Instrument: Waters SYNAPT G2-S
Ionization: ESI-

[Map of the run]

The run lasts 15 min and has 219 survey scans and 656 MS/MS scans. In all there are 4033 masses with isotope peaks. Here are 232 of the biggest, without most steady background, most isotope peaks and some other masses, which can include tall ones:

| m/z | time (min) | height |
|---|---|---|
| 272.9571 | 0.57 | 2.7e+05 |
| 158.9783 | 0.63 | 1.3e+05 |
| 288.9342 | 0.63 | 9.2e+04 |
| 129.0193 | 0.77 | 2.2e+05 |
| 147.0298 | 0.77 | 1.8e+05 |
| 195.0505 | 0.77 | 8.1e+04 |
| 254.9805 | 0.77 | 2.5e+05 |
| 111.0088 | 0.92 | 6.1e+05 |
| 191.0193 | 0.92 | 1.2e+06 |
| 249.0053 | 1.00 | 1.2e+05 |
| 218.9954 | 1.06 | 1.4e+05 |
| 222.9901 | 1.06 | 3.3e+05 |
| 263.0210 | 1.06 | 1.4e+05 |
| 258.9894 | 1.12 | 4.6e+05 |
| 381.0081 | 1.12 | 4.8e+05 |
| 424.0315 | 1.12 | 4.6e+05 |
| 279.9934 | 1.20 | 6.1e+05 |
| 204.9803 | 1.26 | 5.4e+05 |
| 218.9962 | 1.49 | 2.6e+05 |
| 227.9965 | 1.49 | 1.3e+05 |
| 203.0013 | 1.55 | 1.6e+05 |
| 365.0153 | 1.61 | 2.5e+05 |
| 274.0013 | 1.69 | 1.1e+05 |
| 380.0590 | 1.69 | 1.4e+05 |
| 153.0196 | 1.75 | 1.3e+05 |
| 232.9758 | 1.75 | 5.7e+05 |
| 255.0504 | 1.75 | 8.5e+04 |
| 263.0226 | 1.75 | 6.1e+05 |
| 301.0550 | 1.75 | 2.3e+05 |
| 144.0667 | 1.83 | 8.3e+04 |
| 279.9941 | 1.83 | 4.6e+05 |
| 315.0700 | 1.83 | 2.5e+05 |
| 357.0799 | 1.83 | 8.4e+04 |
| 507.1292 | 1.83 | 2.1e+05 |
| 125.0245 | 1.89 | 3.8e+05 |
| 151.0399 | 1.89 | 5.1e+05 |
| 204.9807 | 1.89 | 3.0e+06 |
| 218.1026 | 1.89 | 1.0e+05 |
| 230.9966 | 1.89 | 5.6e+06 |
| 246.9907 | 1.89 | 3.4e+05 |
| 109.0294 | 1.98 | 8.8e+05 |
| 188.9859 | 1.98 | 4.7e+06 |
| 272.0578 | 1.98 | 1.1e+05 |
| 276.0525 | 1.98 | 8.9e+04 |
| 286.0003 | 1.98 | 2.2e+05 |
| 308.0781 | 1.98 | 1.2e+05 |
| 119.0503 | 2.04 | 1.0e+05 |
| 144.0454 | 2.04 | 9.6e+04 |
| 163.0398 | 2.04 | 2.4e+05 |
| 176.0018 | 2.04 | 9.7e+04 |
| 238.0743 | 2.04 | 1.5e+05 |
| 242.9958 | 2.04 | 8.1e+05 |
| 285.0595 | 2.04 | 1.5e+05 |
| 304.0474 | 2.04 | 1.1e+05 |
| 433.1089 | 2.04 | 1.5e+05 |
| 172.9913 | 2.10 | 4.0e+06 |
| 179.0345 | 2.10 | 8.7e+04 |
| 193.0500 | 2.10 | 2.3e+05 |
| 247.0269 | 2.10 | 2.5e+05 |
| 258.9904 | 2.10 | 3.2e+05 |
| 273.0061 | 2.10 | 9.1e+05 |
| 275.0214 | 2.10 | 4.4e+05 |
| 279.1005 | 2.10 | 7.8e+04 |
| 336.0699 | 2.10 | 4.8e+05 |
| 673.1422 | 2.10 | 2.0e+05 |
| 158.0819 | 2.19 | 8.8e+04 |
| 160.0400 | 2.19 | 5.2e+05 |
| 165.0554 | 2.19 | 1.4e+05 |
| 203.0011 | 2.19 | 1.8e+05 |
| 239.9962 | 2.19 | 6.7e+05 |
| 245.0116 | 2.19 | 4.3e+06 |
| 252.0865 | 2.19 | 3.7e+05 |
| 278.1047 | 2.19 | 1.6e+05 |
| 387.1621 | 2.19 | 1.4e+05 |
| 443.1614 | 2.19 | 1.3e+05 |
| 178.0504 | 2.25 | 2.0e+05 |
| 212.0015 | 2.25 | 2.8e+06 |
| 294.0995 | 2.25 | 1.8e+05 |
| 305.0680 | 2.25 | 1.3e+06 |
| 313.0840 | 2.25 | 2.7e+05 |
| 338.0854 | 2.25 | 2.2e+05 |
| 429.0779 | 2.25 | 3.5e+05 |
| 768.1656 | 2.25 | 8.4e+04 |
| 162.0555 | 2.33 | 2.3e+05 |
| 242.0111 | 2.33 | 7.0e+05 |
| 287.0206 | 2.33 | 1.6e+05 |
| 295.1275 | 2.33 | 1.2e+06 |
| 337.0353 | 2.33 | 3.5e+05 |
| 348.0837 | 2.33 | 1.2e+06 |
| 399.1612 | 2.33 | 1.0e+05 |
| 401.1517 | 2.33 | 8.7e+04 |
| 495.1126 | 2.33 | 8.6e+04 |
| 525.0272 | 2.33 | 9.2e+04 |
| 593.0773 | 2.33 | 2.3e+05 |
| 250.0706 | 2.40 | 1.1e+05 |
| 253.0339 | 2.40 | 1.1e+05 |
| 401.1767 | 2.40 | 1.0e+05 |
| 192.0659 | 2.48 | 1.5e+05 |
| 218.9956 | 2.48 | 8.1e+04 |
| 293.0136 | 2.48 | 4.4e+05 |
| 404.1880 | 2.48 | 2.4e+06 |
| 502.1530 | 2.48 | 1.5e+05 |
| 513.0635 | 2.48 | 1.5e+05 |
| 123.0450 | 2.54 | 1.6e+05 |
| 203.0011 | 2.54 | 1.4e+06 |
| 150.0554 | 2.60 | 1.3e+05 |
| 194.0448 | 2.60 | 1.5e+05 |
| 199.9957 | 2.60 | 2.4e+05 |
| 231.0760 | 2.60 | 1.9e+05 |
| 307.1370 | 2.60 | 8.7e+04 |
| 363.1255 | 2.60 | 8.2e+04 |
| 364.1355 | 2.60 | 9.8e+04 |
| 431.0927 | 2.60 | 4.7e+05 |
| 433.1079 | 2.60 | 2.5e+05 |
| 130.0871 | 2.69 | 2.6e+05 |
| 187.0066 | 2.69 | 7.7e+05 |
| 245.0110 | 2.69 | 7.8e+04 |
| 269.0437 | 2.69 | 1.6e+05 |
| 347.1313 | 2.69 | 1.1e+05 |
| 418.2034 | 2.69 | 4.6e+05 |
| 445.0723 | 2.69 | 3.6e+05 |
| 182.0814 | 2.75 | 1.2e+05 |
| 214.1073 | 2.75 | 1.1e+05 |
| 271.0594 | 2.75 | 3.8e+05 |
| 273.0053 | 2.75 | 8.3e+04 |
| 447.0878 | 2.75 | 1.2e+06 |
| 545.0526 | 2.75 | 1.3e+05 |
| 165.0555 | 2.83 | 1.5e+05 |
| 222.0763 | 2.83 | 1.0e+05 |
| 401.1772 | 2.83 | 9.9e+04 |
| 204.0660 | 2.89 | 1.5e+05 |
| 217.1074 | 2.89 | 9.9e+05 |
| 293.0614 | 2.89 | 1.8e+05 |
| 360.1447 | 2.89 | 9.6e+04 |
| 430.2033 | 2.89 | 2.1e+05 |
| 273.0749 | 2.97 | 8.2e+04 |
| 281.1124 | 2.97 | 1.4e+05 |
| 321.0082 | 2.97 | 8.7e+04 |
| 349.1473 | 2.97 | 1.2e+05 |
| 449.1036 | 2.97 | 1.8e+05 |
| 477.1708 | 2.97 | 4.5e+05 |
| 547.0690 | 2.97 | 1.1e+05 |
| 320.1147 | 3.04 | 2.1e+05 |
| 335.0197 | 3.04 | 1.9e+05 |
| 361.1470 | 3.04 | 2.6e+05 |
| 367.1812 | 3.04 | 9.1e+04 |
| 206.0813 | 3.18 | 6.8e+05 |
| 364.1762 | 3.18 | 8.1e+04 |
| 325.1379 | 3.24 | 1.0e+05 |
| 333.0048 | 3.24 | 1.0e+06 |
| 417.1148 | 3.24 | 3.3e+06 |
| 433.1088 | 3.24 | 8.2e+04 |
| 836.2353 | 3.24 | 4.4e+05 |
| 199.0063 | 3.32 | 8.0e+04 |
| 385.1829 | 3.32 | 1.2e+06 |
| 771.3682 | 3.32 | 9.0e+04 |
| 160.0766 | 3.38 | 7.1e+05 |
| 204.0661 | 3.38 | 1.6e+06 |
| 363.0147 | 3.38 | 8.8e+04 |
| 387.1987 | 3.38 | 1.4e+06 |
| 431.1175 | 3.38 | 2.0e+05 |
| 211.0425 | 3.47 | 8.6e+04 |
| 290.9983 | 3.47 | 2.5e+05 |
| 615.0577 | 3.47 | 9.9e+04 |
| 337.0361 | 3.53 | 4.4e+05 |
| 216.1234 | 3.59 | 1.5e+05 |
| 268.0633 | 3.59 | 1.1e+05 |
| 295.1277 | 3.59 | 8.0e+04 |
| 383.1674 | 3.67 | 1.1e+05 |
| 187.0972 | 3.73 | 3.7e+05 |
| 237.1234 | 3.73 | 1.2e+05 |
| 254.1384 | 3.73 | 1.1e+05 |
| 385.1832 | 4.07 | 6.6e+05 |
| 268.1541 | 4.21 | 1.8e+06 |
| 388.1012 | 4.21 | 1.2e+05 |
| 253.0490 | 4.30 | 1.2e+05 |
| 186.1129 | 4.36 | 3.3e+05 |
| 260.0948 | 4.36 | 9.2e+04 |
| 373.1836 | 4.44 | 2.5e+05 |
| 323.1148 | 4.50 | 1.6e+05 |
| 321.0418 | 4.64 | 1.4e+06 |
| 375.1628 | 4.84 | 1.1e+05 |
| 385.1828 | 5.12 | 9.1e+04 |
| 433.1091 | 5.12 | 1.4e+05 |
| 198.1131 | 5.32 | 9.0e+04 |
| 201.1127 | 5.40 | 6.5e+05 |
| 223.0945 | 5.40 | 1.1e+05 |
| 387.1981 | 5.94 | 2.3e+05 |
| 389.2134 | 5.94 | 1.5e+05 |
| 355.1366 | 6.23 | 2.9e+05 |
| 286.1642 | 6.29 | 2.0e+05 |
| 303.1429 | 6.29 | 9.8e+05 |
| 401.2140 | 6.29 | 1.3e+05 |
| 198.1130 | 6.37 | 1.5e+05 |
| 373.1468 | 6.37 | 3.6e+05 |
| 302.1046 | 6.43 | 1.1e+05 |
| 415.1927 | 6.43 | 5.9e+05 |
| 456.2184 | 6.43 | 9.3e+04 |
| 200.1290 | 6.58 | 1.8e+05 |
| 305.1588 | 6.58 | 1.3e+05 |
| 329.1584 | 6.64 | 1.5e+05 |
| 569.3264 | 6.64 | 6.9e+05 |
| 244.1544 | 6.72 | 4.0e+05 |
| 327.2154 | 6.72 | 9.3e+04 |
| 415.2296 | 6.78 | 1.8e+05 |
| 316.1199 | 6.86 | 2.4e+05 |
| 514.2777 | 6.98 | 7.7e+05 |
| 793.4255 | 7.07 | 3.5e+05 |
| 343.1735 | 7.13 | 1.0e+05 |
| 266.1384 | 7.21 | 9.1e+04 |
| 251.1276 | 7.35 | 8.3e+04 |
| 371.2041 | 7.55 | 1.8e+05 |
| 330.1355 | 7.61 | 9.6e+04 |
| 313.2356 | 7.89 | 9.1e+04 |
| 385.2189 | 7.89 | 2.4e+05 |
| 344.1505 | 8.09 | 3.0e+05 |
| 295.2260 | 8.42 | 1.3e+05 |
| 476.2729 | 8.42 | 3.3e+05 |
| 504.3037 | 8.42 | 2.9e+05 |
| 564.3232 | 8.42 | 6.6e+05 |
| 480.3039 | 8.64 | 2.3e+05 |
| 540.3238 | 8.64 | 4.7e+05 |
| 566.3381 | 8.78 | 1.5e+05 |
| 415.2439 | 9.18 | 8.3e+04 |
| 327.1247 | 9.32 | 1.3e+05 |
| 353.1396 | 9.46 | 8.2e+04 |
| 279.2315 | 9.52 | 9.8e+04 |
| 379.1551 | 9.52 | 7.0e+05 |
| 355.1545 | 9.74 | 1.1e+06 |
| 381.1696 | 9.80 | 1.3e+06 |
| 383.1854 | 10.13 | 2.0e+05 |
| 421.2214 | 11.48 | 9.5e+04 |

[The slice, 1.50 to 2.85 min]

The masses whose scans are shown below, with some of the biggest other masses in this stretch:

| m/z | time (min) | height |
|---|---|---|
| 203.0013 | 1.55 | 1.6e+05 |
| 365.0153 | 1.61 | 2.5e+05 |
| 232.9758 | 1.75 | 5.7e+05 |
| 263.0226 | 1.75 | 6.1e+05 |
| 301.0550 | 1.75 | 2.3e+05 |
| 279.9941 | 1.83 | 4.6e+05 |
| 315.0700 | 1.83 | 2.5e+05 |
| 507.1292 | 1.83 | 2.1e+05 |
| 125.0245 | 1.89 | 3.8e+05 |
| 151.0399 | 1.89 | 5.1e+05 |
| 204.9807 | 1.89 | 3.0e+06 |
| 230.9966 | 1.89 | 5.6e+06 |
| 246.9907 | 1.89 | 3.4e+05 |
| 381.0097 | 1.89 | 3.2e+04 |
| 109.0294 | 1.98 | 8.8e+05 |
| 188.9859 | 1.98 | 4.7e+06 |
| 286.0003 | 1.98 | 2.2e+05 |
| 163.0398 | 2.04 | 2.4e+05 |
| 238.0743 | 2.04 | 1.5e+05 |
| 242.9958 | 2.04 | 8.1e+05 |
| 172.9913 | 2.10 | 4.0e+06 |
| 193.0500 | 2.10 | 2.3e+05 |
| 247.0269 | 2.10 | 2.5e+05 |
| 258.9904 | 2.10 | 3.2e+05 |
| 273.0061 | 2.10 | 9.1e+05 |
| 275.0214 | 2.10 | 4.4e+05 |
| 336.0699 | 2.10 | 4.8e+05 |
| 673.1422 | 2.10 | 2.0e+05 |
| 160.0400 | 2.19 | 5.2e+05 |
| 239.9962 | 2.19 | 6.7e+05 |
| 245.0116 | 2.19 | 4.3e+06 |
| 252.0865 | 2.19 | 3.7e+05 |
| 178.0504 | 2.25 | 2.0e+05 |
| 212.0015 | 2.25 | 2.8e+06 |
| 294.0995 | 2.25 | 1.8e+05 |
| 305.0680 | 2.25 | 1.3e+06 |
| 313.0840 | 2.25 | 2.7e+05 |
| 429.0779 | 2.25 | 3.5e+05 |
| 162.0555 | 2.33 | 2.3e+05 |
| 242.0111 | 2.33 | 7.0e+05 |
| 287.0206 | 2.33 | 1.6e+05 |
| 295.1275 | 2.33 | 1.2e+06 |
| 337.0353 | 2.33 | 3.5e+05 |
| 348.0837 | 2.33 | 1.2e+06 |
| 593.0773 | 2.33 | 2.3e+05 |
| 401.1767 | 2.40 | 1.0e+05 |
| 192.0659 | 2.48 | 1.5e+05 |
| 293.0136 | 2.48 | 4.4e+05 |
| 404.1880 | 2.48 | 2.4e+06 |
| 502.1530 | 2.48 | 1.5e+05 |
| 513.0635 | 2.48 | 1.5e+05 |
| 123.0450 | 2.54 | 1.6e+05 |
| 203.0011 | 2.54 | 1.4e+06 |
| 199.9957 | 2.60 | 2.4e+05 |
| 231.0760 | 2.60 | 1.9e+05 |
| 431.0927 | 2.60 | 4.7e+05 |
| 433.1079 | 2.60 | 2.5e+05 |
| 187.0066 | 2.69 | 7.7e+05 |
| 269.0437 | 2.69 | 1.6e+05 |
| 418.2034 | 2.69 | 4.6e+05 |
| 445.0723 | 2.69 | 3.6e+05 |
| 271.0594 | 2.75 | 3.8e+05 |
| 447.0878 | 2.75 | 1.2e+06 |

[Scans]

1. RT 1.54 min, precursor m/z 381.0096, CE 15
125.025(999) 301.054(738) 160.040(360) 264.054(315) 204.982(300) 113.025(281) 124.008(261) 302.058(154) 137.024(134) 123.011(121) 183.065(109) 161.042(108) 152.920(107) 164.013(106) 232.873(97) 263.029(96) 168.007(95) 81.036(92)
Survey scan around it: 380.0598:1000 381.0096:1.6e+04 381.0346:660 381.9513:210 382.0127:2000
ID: C12H13O12S-; most likely C12H14O12S as [M-H]-. No structure assigned. Class: Organooxygen compounds. This scan alone may not settle the call.
Peak formulas, by exact mass:
- 204.982 C6H5O6S-
- 183.065 C9H11O4-
- 137.024 C7H5O3-
- 125.025 C6H5O3-
- 123.011 C3H7O3S-
- 113.025 C5H5O3-
- 81.036 C5H5O-

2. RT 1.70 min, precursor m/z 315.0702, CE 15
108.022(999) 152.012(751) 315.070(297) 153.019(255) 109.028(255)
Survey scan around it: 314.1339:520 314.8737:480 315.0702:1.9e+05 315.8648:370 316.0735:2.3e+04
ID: C13H15O9-; most likely C13H16O9 as [M-H]-. No structure assigned. Class: Organooxygen compounds.
Candidates for C13H16O9 [M-H]-, with the chance of each:
- 0.15 gentisic acid 5-O-beta-glucoside, O=C(O)c1cc(OC2OC(CO)C(O)C(O)C2O)ccc1O
- 0.04 Protocatechuic acid 4-O-beta-glucoside, O=C(O)c1ccc(OC2OC(CO)C(O)C(O)C2O)c(O)c1
- 0.03 2,3-dihydroxybenzoic acid 3-O-glucoside, O=C(O)c1cccc(OC2OC(CO)C(O)C(O)C2O)c1O
- 0.03 2,5-dihydroxybenzoic acid 2-O-glucoside, O=C(O)c1cc(O)ccc1OC1OC(CO)C(O)C(O)C1O
- 0.75 something else
Peak formulas, by exact mass:
- 315.070 precursor
- 153.019 C7H5O4-

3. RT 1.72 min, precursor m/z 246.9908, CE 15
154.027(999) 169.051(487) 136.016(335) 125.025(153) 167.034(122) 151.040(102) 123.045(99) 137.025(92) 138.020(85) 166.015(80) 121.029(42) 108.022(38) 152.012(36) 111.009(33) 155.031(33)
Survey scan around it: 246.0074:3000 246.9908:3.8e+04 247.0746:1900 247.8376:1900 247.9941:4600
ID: C8H7O7S-; most likely C8H8O7S as [M-H]-. No structure assigned. Class: Organic sulfuric acids and derivatives. This scan alone may not settle the call.
Candidates for C8H8O7S [M-H]-, with the chance of each:
- 0.16 2-[4-hydroxy-3-(sulfooxy)phenyl]acetic acid, O=C(O)Cc1ccc(O)c(OS(=O)(=O)O)c1
- 0.84 something else
Peak formulas, by exact mass:
- 167.034 C8H7O4- loss of SO3
- 151.040 C8H7O3- loss of O4S
- 137.025 C7H5O3-
- 125.025 C6H5O3-
- 123.045 C7H7O2-
- 121.029 C7H5O2-

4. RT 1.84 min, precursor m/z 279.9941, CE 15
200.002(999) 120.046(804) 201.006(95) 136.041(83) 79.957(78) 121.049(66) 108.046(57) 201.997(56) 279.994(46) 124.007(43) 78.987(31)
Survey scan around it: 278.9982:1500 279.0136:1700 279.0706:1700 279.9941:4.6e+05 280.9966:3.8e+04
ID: Candidate ion formulas, none certain: C8H10NO6S2- 0.17. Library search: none.

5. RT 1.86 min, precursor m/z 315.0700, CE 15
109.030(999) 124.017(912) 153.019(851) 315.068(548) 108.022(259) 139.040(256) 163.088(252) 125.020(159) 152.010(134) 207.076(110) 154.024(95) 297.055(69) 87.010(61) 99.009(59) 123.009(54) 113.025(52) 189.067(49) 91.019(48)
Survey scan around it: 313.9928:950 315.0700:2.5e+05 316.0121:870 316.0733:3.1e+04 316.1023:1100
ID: Precursor loses C6H10O5 to 153.019, C6H8O6 to 139.040. Formula: undetermined. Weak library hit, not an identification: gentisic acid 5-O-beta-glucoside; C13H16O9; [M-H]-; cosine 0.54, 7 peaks.

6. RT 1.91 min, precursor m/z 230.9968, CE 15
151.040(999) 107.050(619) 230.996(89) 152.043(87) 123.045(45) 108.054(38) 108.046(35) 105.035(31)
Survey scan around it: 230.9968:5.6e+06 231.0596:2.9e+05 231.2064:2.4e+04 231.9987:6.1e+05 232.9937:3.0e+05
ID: C8H7O6S-; most likely C8H8O6S as [M-H]-. No structure assigned.
Candidates for C8H8O6S [M-H]-, with the chance of each:
- 0.35 2-[4-(sulfooxy)phenyl]acetic acid, O=C(O)Cc1ccc(OS(=O)(=O)O)cc1
- 0.04 3-Hydroxyphenylaceitic acid sulfate, O=C(O)Cc1cccc(OS(=O)(=O)O)c1
- 0.61 something else
Peak formulas, by exact mass:
- 230.996 precursor
- 151.040 C8H7O3- loss of SO3
- 123.045 C7H7O2-
- 107.050 C7H7O-

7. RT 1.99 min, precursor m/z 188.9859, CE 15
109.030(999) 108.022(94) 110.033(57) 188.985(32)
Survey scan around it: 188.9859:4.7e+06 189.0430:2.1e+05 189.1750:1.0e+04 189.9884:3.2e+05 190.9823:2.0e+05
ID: C6H5O5S-; most likely C6H6O5S as [M-H]-. No structure assigned.
Candidates for C6H6O5S [M-H]-, with the chance of each:
- 0.19 Quinol sulfate, O=S(=O)(O)Oc1ccc(O)cc1
- 0.09 Dobesilic acid, O=S(=O)(O)c1cc(O)ccc1O
- 0.06 resorcinol sulfate, O=S(=O)(O)Oc1cccc(O)c1
- 0.66 something else
Peak formulas, by exact mass:
- 188.985 precursor
- 109.030 C6H5O2- loss of SO3

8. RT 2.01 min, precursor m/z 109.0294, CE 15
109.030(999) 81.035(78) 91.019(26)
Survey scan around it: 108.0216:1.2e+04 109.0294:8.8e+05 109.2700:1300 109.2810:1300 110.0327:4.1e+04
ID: Appears at about the same time as scan 7, which has this ion among its fragments, so it may be a piece formed before the scan. Without that clue: C6H5O2-; most likely C6H6O2 as [M-H]-. No structure assigned.
Candidates for C6H6O2 [M-H]-, with the chance of each:
- 0.16 Hydroquinone, Oc1ccc(O)cc1
- 0.11 Catechol, Oc1ccccc1O
- 0.03 3-hydroxycyclohexa-2,4-dien-1-one, O=C1C=C(O)C=CC1 (in silico)
- 0.70 something else
Peak formulas, by exact mass:
- 109.030 precursor
- 81.035 C5H5O- loss of CO

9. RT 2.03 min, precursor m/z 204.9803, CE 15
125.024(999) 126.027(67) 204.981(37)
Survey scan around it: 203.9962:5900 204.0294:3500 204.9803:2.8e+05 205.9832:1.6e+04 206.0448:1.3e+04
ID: C6H5O6S-; most likely C6H6O6S as [M-H]-. No structure assigned. Class: Organic sulfuric acids and derivatives.
Candidates for C6H6O6S [M-H]-, with the chance of each:
- 0.06 Pyrogallol-2-O-sulfate, O=S(=O)(O)Oc1c(O)cccc1O
- 0.06 4-hydroxycatechol sulfate, O=S(=O)(O)Oc1cc(O)ccc1O
- 0.04 Pyrogallol-1-O-sulphate, O=S(=O)(O)Oc1cccc(O)c1O
- 0.04 (3,4-dihydroxyphenyl) hydrogen sulfate, O=S(=O)(O)Oc1ccc(O)c(O)c1 (in silico)
- 0.80 something else
Peak formulas, by exact mass:
- 204.981 precursor
- 125.024 C6H5O3- loss of SO3

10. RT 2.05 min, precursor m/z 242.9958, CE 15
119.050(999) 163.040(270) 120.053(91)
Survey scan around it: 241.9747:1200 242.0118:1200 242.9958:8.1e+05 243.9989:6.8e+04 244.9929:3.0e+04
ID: C9H7O6S-; most likely C9H8O6S as [M-H]-. No structure assigned. Class: Cinnamic acids and derivatives.
Candidates for C9H8O6S [M-H]-, with the chance of each:
- 0.20 4-Hydroxycinnamic acid sulfate, O=C(O)C=Cc1ccc(OS(=O)(=O)O)cc1
- 0.08 3-(2-sulfooxyphenyl)prop-2-enoic acid, O=C(O)C=Cc1ccccc1OS(=O)(=O)O
- 0.03 3-Hydroxycinnamate sulfate, O=C(O)C=Cc1cccc(OS(=O)(=O)O)c1
- 0.69 something else
Peak formulas, by exact mass:
- 163.040 C9H7O3- loss of SO3
- 119.050 C8H7O-

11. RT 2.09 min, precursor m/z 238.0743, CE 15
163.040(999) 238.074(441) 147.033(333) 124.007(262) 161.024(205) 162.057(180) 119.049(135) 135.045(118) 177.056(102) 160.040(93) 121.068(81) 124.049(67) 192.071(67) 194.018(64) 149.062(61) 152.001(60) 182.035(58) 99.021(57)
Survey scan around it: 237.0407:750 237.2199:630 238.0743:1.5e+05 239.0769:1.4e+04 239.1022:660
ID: Candidate ion formulas, none certain: C11H12NO5- 0.37. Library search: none.

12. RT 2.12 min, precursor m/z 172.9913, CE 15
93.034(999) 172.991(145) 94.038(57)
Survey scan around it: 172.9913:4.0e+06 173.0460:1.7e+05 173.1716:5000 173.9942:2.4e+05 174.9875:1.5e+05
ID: [M-H]- of C6H6O4S: Phenylsulfate, O=S(=O)(O)Oc1ccccc1. Class: Organic sulfuric acids and derivatives.
Candidates for C6H6O4S [M-H]-, with the chance of each:
- 0.94 Phenylsulfate, O=S(=O)(O)Oc1ccccc1
- 0.06 something else
Peak formulas, by exact mass:
- 172.991 precursor
- 93.034 C6H5O- from *Oc1ccccc1

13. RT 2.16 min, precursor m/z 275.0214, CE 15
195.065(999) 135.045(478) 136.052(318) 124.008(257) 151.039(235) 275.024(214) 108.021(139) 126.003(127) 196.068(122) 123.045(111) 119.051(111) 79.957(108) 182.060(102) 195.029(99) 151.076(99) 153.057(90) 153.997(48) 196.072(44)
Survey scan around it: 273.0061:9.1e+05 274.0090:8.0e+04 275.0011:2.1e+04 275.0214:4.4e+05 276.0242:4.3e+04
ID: Tentatively Dihydro-ferulic acid sulfate, COc1cc(CCC(=O)O)ccc1OS(=O)(=O)O or a related isomer (C10H12O7S, [M-H]-). Class: Phenylpropanoic acids.
Candidates for C10H12O7S [M-H]-, with the chance of each:
- 0.23 Dihydro-ferulic acid sulfate, COc1cc(CCC(=O)O)ccc1OS(=O)(=O)O
- 0.09 COc1ccc(CCC(=O)O)cc1OS(=O)(=O)O
- 0.68 something else
Peak formulas, by exact mass:
- 275.024 precursor
- 195.065 C10H11O4- loss of SO3
- 195.029 C9H7O5- loss of CH4O2S
- 153.057 C8H9O3-
- 151.076 C9H11O2-
- 151.039 C8H7O3-
- 135.045 C8H7O2-
- 123.045 C7H7O2-
- 119.051 C8H7O-

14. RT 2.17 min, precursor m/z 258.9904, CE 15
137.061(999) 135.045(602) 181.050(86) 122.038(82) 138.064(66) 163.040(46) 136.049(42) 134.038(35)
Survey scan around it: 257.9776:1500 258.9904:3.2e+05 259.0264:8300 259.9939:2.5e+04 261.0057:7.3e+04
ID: Tentative composition C9H7O7S-. Much of the strong signal is not assigned to this ion.

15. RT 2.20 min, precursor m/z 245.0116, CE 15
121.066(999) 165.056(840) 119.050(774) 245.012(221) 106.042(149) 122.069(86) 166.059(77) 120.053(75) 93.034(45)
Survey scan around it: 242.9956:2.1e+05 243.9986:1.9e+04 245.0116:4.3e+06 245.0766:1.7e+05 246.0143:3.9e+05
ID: [M-H]- of C9H10O6S, probably 3-(3-Hydroxyphenyl)propionic acid sulfate, O=C(O)CCc1cccc(OS(=O)(=O)O)c1. Class: Phenylpropanoic acids.
Candidates for C9H10O6S [M-H]-, with the chance of each:
- 0.82 3-(3-Hydroxyphenyl)propionic acid sulfate, O=C(O)CCc1cccc(OS(=O)(=O)O)c1
- 0.18 something else
Peak formulas, by exact mass:
- 245.012 precursor
- 165.056 C9H9O3- from *Oc1cccc(CCC(=O)O)c1
- 121.066 C8H9O-
- 119.050 C8H7O-
- 93.034 C6H5O-

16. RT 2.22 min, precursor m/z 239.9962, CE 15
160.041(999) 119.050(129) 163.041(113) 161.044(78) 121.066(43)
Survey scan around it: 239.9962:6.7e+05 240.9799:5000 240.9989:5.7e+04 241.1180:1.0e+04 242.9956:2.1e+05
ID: Precursor loses SO3 to 160.041. Candidate ion formulas, none certain: C9H6NO5S- 0.64. If right, neutral C9H7NO5S, [M-H]-. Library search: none.

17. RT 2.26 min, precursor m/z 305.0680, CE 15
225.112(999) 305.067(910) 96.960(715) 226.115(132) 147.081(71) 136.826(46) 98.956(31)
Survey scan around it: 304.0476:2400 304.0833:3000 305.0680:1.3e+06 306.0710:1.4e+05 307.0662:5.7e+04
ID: Precursor loses SO3 to 225.112. Candidate ion formulas, none certain: C12H17O7S- 0.39. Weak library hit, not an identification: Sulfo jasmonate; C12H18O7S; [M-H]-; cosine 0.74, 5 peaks.

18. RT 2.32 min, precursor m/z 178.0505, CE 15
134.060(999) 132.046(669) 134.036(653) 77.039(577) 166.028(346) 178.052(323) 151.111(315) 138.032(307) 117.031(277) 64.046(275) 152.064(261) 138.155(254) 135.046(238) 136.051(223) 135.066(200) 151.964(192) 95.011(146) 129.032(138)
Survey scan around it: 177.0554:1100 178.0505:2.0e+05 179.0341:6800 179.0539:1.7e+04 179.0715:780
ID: Composition C9H8NO3-; not identified further.

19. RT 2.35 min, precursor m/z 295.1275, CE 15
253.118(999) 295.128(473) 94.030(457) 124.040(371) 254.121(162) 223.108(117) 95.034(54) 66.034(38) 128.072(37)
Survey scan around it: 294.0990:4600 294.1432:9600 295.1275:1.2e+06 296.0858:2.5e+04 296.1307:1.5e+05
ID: C14H19N2O5-; most likely C14H20N2O5 as [M-H]-. No structure assigned. Class: Carboxylic acids and derivatives.
Candidates for C14H20N2O5 [M-H]-, with the chance of each:
- 0.19 CC(=O)NC(CCCCn1c(C=O)ccc1CO)C(=O)O (in silico)
- 0.81 something else
Peak formulas, by exact mass:
- 295.128 precursor
- 253.118 C12H17N2O4- loss of C2H2O
- 223.108 C11H15N2O3- loss of C3H4O2
- 124.040 C6H6NO2-
- 94.030 C5H4NO-

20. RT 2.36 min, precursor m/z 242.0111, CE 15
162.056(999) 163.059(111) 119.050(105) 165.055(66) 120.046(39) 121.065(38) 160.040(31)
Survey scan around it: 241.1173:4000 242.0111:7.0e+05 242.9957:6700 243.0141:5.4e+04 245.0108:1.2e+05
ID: C9H8NO5S-; most likely C9H9NO5S as [M-H]-. No structure assigned. Class: Organic sulfuric acids and derivatives.
Peak formulas, by exact mass:
- 162.056 C9H8NO2- loss of SO3
- 119.050 C8H7O-

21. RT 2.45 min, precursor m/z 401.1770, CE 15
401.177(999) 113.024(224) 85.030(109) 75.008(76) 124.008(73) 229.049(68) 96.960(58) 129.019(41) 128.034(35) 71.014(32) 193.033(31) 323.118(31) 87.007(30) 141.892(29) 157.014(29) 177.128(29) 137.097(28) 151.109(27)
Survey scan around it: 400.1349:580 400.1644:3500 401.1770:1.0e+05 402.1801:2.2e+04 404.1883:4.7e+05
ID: Candidate ion formulas, none certain: C18H29N2O6S- 0.15. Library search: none.

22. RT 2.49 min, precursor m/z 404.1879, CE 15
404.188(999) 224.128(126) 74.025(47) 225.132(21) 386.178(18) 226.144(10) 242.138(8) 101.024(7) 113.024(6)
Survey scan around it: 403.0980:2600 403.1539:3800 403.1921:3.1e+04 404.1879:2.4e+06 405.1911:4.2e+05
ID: Precursor loses H2O to 386.178. Candidate ion formulas, none certain: C22H27FNO5- 0.49; C22H30NO4S- 0.12. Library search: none.

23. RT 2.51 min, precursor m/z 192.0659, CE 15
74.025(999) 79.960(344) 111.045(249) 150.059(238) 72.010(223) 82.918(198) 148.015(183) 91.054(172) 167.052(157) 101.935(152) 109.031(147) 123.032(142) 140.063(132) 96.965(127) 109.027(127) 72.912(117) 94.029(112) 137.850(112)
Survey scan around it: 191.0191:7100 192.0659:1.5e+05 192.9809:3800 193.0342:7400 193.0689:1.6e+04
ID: Tentative composition C10H10NO3-.
Candidates for C10H11NO3 [M-H]-, with the chance of each:
- 0.10 Phenylacetylglycine, O=C(O)CNC(=O)Cc1ccccc1
- 0.90 something else
Peak formulas, by exact mass:
- 111.045 C6H7O2- loss of C4H3NO
- 94.029 C5H4NO- loss of C5H6O2
- 91.054 C7H7-
- 74.025 C2H4NO2-
- 72.010 C2H2NO2-

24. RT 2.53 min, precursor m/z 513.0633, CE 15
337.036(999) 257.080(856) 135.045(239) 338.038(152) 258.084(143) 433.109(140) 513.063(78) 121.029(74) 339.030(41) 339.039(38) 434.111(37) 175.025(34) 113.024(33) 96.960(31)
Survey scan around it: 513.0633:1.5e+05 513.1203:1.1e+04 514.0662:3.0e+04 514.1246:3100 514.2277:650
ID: Precursor loses SO3 to 433.109. Candidate ion formulas, none certain: C20H21N2O10S2- 0.12; C15H23N4O10P2S- 0.12. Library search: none.

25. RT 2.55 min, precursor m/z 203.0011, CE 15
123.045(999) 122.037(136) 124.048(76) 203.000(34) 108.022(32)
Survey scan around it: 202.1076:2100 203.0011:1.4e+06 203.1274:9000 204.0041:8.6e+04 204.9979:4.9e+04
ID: C7H7O5S-; most likely C7H8O5S as [M-H]-. No structure assigned. Class: Organic sulfuric acids and derivatives.
Candidates for C7H8O5S [M-H]-, with the chance of each:
- 0.26 2-Methoxyphenol sulfate, COc1ccccc1OS(=O)(=O)O
- 0.07 3-Methoxyphenol sulfate, COc1cccc(OS(=O)(=O)O)c1
- 0.67 something else
Peak formulas, by exact mass:
- 203.000 precursor
- 123.045 C7H7O2- loss of SO3

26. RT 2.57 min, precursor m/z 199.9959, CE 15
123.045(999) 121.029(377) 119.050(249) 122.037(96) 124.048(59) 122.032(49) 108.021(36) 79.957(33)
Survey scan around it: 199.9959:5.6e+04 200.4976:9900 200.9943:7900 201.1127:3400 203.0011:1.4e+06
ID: Reads as multiply charged ion. Another ion of the same compound would help confirm this.

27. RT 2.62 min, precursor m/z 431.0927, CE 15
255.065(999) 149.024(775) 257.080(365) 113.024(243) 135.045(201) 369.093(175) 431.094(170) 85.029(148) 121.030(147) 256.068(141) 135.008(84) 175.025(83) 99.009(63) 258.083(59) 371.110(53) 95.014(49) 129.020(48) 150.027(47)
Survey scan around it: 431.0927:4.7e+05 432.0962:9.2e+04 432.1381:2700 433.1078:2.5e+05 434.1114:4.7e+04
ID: Candidate ion formulas, none certain: C16H19N2O12- 0.47; C20H19N2O7S- 0.10. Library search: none.

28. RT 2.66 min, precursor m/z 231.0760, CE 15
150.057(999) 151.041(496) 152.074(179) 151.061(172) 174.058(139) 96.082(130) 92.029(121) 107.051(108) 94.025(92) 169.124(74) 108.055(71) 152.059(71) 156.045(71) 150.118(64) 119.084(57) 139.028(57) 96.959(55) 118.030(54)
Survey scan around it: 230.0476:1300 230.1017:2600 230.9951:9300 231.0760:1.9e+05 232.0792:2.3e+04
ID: Candidate ion formulas, none certain: C12H11N2O3- 0.25. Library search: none.

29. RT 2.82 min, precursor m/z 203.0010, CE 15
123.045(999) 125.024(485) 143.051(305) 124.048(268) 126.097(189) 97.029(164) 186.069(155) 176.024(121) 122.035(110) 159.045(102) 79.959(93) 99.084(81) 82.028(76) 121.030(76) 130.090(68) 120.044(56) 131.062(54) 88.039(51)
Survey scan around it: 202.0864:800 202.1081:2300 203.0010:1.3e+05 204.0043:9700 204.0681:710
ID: C7H7O5S-; most likely C7H8O5S as [M-H]-. No structure assigned. Class: Organic sulfuric acids and derivatives. This scan alone may not settle the call.
Candidates for C7H8O5S [M-H]-, with the chance of each:
- 0.23 2-Methoxyphenol sulfate, COc1ccccc1OS(=O)(=O)O
- 0.07 3-Methoxyphenol sulfate, COc1cccc(OS(=O)(=O)O)c1
- 0.70 something else
Peak formulas, by exact mass:
- 125.024 C6H5O3- loss of CH2O2S
- 123.045 C7H7O2- loss of SO3
- 121.030 C7H5O2- loss of H2O3S
- 97.029 C5H5O2-

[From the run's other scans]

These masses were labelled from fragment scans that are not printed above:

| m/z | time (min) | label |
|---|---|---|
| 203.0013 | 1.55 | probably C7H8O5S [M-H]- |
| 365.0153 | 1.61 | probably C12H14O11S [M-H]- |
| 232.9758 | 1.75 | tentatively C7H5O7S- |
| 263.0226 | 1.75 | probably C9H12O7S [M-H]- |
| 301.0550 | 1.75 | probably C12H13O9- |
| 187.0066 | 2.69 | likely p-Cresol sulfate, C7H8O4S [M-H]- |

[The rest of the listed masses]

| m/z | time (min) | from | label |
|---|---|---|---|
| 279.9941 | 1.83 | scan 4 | not assigned |
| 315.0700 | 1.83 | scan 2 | probably C13H16O9 [M-H]- |
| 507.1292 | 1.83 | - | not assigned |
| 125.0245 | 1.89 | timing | probably an in-source fragment of the molecule that gives 204.9807 (C6H6O6S) |
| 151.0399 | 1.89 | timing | probably an in-source fragment of the molecule that gives 246.9907 (C8H8O7S) |
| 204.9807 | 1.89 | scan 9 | probably C6H6O6S [M-H]- |
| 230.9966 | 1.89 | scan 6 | probably C8H8O6S [M-H]- |
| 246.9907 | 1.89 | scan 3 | probably C8H8O7S [M-H]- |
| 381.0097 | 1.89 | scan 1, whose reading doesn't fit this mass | not assigned |
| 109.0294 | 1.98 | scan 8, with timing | C6H5O2-, probably an in-source fragment of the molecule that gives 188.9859 (C6H6O5S) |
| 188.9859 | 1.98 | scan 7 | probably C6H6O5S [M-H]- |
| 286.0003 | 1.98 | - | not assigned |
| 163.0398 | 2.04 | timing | probably an in-source fragment of the molecule that gives 242.9958 (C9H8O6S) |
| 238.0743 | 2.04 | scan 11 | not assigned |
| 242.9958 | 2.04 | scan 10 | probably C9H8O6S [M-H]- |
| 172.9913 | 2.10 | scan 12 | Phenylsulfate, C6H6O4S [M-H]- |
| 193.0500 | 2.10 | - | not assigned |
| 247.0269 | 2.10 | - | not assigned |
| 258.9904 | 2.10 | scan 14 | tentatively C9H7O7S- (the spectrum may be mixed) |
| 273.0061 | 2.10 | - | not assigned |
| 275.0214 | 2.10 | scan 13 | tentatively Dihydro-ferulic acid sulfate or an isomer, C10H12O7S [M-H]- |
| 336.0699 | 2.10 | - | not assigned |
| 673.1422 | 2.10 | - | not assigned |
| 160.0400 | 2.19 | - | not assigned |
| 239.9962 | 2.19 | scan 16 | not assigned |
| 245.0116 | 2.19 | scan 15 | likely 3-(3-Hydroxyphenyl)propionic acid sulfate, C9H10O6S [M-H]- |
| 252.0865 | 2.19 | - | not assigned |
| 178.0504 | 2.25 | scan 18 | probably C9H8NO3- |
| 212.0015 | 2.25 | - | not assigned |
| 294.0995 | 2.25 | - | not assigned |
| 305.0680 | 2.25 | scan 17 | not assigned |
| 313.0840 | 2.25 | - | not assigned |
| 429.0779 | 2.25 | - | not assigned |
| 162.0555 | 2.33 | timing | probably an in-source fragment of the molecule that gives 242.0111 (C9H9NO5S) |
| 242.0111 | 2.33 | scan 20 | probably C9H9NO5S [M-H]- |
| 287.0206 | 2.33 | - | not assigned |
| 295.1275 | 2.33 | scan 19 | probably C14H20N2O5 [M-H]- |
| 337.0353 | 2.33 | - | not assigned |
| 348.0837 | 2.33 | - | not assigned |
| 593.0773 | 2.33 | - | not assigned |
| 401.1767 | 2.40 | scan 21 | not assigned |
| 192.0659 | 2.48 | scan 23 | tentatively C10H10NO3- |
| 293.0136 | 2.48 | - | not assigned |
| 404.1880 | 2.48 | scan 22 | not assigned |
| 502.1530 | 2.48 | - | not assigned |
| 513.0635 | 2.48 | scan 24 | not assigned |
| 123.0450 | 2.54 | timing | probably an in-source fragment of the molecule that gives 203.0011 (C7H8O5S) |
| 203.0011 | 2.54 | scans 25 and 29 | probably C7H8O5S [M-H]- |
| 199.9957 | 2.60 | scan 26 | probably a multiply charged ion |
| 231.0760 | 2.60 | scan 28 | not assigned |
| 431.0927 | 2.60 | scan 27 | not assigned |
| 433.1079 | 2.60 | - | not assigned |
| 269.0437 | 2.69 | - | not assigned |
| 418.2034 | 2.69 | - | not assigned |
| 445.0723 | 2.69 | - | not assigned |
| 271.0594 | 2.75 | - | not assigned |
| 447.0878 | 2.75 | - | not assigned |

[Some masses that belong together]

- At 1.89 min, 2 masses probably come from one molecule, C6H6O6S: 204.9807 [M-H]- and 125.0245 fragment.
- At 1.89 min, 2 masses probably come from one molecule, C8H8O7S: 246.9907 [M-H]- and 151.0399 fragment.
- At 1.98 min, 2 masses probably come from one molecule, C6H6O5S: 188.9859 [M-H]- and 109.0294 fragment.
- At 2.04 min, 2 masses probably come from one molecule, C9H8O6S: 242.9958 [M-H]- and 163.0398 fragment.
- At 2.33 min, 2 masses probably come from one molecule, C9H9NO5S: 242.0111 [M-H]- and 162.0555 fragment.
- At 2.54 min, 2 masses probably come from one molecule, C7H8O5S: 203.0011 [M-H]- and 123.0450 fragment.